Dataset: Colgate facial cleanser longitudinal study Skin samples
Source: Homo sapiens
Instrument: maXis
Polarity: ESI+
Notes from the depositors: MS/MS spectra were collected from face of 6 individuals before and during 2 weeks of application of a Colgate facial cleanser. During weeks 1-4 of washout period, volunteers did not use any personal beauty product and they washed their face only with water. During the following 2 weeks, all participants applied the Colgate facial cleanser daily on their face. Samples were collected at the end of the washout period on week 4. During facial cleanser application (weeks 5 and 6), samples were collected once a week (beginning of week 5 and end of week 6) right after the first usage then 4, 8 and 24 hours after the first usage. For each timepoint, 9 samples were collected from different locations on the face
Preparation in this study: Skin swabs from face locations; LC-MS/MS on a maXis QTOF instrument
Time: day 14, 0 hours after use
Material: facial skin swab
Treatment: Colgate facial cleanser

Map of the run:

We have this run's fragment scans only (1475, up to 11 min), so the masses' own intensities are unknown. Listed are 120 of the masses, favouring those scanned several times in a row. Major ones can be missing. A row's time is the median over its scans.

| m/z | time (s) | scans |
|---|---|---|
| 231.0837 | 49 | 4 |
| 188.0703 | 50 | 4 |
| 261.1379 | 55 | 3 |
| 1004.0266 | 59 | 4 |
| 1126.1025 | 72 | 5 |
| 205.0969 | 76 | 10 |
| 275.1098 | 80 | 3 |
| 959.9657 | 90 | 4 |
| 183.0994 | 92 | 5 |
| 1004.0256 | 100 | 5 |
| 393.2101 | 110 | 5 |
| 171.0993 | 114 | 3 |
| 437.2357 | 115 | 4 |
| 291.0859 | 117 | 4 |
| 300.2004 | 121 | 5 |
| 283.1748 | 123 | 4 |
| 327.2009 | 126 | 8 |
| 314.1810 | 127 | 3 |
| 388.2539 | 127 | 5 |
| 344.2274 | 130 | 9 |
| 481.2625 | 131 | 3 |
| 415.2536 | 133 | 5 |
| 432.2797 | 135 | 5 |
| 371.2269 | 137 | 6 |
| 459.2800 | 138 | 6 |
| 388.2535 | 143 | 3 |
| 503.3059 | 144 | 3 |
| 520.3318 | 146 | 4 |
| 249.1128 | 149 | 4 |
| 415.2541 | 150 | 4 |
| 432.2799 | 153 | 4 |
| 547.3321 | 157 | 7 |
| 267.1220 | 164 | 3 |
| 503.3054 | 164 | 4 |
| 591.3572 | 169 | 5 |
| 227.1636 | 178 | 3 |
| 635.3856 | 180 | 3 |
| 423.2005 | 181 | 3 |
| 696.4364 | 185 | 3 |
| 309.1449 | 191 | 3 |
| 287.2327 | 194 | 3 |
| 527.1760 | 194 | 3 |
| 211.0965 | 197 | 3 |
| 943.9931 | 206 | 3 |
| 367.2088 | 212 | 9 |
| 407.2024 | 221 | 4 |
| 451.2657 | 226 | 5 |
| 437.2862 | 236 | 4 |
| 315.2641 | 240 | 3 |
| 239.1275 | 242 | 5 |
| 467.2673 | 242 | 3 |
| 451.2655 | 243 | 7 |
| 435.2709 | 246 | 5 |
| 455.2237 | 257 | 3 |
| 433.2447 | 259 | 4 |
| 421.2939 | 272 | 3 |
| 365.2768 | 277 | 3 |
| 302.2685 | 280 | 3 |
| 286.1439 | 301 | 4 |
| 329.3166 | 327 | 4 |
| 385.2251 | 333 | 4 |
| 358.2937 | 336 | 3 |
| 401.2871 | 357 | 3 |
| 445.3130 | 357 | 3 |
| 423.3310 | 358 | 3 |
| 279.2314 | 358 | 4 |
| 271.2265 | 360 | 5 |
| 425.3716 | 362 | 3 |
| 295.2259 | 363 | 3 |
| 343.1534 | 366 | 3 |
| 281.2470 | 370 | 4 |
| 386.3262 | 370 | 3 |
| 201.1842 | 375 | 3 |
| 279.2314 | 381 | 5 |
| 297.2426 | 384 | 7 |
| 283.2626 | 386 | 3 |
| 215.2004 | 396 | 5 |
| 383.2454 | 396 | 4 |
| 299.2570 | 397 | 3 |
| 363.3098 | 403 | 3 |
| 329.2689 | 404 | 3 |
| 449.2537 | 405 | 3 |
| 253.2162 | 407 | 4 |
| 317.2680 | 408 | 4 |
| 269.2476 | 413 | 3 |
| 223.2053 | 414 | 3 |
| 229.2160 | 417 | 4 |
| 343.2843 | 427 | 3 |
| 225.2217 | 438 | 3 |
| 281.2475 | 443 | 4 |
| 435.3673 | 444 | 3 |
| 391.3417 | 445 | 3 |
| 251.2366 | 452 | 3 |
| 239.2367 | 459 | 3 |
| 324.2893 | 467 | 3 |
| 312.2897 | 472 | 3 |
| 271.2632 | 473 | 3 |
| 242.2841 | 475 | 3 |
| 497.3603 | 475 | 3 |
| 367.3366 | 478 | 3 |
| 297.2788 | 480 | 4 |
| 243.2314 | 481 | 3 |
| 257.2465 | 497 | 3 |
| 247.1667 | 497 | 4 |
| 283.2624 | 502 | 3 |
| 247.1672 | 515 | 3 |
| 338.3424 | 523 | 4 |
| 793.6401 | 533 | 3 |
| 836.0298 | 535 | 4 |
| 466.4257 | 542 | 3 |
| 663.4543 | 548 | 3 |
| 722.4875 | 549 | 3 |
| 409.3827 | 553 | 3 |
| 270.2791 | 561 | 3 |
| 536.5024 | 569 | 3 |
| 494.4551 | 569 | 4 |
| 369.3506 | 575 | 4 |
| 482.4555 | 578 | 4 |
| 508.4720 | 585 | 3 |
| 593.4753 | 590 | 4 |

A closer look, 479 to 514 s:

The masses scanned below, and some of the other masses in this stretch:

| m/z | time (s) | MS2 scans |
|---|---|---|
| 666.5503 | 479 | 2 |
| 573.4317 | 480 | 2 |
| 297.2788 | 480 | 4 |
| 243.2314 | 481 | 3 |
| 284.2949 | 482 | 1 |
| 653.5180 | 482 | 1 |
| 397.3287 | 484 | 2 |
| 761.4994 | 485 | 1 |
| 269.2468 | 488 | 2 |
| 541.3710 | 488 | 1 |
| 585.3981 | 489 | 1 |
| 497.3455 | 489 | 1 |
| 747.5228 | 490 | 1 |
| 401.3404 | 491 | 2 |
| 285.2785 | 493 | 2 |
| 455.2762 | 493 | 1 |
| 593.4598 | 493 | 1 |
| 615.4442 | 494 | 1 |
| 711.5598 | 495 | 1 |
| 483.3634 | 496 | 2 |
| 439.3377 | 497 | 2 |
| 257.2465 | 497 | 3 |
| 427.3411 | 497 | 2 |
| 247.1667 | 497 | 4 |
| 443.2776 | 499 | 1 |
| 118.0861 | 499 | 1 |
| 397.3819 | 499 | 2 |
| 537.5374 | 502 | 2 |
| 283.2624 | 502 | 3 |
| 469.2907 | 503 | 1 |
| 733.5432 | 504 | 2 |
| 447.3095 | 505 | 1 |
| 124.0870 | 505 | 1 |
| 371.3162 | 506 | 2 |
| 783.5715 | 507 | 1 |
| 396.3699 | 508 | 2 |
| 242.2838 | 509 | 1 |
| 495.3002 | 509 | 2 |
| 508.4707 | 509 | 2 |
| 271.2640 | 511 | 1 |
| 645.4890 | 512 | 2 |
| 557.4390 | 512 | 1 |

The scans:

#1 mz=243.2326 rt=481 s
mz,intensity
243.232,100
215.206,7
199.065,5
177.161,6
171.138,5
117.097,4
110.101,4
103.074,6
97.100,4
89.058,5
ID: Best ion formula, uncertain: C15H31O2+.

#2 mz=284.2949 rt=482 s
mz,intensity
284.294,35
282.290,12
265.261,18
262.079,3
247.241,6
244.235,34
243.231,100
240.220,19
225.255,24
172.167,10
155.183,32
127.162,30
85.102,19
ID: Best ion formula, uncertain: C18H38NO+. Some main peaks are unassigned, so the spectrum may be mixed.

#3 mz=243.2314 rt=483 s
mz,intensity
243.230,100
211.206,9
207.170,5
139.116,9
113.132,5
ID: Likely formula C15H30O2 ([M+H]+, ion C15H31O2+).

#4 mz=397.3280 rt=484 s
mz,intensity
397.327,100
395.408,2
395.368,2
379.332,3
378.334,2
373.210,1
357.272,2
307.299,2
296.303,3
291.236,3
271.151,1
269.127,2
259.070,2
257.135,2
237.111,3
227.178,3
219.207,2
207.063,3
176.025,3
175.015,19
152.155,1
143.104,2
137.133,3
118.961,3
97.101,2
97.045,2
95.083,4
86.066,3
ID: Best ion formula, uncertain: C24H45O4+. A better scan would help confirm this.

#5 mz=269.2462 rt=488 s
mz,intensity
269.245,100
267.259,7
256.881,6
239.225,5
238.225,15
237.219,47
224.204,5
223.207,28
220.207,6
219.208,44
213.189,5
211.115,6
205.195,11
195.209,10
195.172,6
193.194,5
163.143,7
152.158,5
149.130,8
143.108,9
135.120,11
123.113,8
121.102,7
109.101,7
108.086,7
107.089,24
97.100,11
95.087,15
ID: Composition C17H33O2+; not identified further. A better scan would help confirm this.

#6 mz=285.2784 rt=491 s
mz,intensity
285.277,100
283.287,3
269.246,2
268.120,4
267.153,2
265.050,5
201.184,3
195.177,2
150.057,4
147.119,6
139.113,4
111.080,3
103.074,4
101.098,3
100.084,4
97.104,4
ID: Best ion formula, uncertain: C18H37O2+.

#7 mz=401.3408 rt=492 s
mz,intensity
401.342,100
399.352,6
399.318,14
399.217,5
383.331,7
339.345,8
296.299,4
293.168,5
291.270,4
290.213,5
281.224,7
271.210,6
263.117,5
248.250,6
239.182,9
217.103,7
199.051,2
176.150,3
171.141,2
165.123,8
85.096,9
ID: Best ion formula, uncertain: C27H45O2+.

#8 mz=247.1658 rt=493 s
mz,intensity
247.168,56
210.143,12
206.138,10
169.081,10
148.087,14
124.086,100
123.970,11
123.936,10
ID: Best ion formula, uncertain: C12H19N6+. A better scan would help confirm this. Estimated probability 0.89.
Annotated peaks:
124.086 C6H10N3+ loss of C6H9N3
148.087 C8H10N3+ loss of C4H9N3
206.138 C10H16N5+ loss of C2H3N
247.168 C12H19N6+ precursor

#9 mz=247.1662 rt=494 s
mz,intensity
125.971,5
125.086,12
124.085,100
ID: Best ion formula, uncertain: C14H24NaO2+. Estimated probability 0.60.

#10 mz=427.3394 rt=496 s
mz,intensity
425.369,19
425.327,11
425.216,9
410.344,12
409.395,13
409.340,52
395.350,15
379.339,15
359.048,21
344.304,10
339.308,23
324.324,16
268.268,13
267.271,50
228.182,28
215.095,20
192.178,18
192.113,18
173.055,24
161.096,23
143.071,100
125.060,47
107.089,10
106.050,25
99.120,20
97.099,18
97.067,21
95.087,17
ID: Best ion formula, uncertain: C25H47O5+. A better scan would help confirm this.

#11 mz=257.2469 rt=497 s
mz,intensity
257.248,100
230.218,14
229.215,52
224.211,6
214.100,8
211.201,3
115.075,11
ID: [M+H]+ of C16H32O2; a weak lead is Ethyl myristate, CCCCCCCCCCCCCC(=O)OCC or something close to it. Estimated probability 0.61. Class: Fatty Acyls.
Annotated peaks:
115.075 C6H11O2+ loss of C10H22
229.215 C14H29O2+ loss of C2H4
257.248 C16H33O2+ precursor

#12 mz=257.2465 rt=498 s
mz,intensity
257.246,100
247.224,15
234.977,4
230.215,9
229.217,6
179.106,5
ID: Composition C16H33O2+; not identified further.

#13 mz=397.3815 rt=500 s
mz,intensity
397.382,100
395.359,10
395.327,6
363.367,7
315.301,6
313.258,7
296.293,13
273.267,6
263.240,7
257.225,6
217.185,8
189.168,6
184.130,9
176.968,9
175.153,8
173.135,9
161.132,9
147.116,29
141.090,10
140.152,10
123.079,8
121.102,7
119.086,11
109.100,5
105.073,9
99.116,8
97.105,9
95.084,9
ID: Composition C29H49+; not identified further. A better scan would help confirm this.

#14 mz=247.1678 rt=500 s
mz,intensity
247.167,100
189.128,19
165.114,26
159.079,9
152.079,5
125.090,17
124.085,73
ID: Composition C12H19N6+; not identified further. A better scan would help confirm this.

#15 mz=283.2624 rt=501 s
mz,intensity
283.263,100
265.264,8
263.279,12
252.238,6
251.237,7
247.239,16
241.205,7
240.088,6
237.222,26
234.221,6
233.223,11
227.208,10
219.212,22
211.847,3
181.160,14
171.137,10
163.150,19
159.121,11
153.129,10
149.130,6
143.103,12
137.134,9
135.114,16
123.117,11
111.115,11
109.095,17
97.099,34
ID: Composition C18H35O2+; not identified further.

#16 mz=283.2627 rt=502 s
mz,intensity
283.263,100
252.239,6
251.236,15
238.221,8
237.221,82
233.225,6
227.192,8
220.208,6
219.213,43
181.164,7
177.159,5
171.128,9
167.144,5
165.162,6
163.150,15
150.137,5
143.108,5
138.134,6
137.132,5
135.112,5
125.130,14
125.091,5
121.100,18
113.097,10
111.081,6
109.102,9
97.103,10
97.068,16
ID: Composition C18H35O2+; not identified further. A better scan would help confirm this.

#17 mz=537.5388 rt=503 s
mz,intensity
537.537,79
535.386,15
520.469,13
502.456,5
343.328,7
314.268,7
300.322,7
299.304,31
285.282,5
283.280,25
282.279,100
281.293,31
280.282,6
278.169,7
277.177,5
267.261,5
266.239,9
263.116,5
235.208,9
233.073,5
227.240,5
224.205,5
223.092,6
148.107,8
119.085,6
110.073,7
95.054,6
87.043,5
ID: Likely formula C34H68N2O2 ([M+H]+, ion C34H69N2O2+). A better scan would help confirm this. Estimated probability 0.77.
Candidates for C34H68N2O2 [M+H]+, with the chance of each:
N-[2-(hexadecanoylamino)ethyl]hexadecanamide, CCCCCCCCCCCCCCCC(=O)NCCNC(=O)CCCCCCCCCCCCCCC (21%)
2-hexyl-N-[2-(2-hexyldecanoylamino)ethyl]decanamide, CCCCCCCCC(CCCCCC)C(=O)NCCNC(=O)C(CCCCCC)CCCCCCCC (3%)
other (76%)
Annotated peaks:
87.043 C4H7O2+
119.085 C9H11+
281.293 C18H37N2+
282.279 C18H36NO+
299.304 C18H39N2O+
537.537 C34H69N2O2+ precursor

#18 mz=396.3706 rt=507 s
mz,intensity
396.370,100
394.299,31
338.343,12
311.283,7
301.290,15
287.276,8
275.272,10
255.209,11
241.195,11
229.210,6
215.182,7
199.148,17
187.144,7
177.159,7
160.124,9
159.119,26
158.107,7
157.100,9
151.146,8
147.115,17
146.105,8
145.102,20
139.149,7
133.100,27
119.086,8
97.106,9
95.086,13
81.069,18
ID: Fragments with one fitting formula: 145.102 C11H13+, 119.086 C9H11+, 95.086 C7H11+.

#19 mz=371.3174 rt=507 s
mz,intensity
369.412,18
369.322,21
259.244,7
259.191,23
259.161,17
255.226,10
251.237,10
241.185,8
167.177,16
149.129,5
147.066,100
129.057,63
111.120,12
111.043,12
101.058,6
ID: Composition C22H43O4+; not identified further. A better scan would help confirm this.

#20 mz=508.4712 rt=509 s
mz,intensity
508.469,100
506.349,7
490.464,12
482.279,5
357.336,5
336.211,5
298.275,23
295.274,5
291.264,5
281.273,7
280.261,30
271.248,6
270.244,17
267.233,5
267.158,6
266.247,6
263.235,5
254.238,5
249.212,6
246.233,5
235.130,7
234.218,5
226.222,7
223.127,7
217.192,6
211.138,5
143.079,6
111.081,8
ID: Best ion formula, uncertain: C32H62NO3+.

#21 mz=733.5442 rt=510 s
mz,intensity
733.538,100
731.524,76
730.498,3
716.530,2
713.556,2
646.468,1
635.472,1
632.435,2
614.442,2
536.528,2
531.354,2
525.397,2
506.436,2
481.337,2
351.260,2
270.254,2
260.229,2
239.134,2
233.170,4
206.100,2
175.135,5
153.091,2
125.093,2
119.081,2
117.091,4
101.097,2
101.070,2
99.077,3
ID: Best ion formula, uncertain: C38H78NaO11+. This ion alone may not settle the call.

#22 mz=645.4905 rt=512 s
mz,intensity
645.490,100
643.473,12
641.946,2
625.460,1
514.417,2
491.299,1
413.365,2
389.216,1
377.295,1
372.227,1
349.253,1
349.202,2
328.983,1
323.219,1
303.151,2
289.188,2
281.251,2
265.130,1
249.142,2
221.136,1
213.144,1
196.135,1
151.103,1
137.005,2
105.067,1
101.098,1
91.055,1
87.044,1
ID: Best ion formula, uncertain: C34H70NaO9+. This ion alone may not settle the call.

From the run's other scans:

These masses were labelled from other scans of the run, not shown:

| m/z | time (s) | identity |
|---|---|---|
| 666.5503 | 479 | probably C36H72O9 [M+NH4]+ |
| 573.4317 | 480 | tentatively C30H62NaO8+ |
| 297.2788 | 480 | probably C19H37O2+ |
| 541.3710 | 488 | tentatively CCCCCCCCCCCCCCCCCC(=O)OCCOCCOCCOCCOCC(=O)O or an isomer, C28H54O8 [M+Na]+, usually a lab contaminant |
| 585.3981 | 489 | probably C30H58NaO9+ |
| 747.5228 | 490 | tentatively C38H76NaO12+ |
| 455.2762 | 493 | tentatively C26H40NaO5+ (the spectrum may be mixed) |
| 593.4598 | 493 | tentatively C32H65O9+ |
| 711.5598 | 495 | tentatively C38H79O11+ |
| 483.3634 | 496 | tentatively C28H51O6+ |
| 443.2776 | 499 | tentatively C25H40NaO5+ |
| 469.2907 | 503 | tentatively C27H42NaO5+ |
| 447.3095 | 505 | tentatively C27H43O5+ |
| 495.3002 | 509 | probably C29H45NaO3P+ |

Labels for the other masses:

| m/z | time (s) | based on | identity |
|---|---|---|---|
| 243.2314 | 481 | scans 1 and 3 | probably C15H30O2 [M+H]+ |
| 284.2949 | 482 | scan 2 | tentatively C18H38NO+ (the spectrum may be mixed) |
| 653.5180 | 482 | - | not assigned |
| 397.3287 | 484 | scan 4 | tentatively C24H45O4+ |
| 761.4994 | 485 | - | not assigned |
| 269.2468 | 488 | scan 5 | probably C17H33O2+ |
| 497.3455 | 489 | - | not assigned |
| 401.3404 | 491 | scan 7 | tentatively C27H45O2+ |
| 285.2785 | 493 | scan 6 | tentatively C18H37O2+ |
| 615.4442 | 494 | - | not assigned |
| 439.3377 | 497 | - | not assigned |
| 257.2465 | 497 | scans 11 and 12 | tentatively Ethyl myristate or an isomer, C16H32O2 [M+H]+ |
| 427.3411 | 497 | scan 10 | tentatively C25H47O5+ |
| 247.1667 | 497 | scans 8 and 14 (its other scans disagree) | tentatively C12H19N6+ |
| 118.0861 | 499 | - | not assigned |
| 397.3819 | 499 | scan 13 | probably C29H49+ |
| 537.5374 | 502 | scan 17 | probably C34H68N2O2 [M+H]+ |
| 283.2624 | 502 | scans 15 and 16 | probably C18H35O2+ |
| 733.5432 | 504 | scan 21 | tentatively C38H78NaO11+ |
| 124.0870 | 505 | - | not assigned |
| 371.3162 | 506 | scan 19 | probably C22H43O4+ |
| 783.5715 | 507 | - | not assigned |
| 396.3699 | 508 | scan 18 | not assigned |
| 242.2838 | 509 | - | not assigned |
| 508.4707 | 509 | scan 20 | tentatively C32H62NO3+ |
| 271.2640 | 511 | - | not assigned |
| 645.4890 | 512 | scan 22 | tentatively C34H70NaO9+, in a PEG-type series, so probably a contaminant |
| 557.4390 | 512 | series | likely an ethoxylated polymer, one of a series 44.026 Da apart in neutral mass |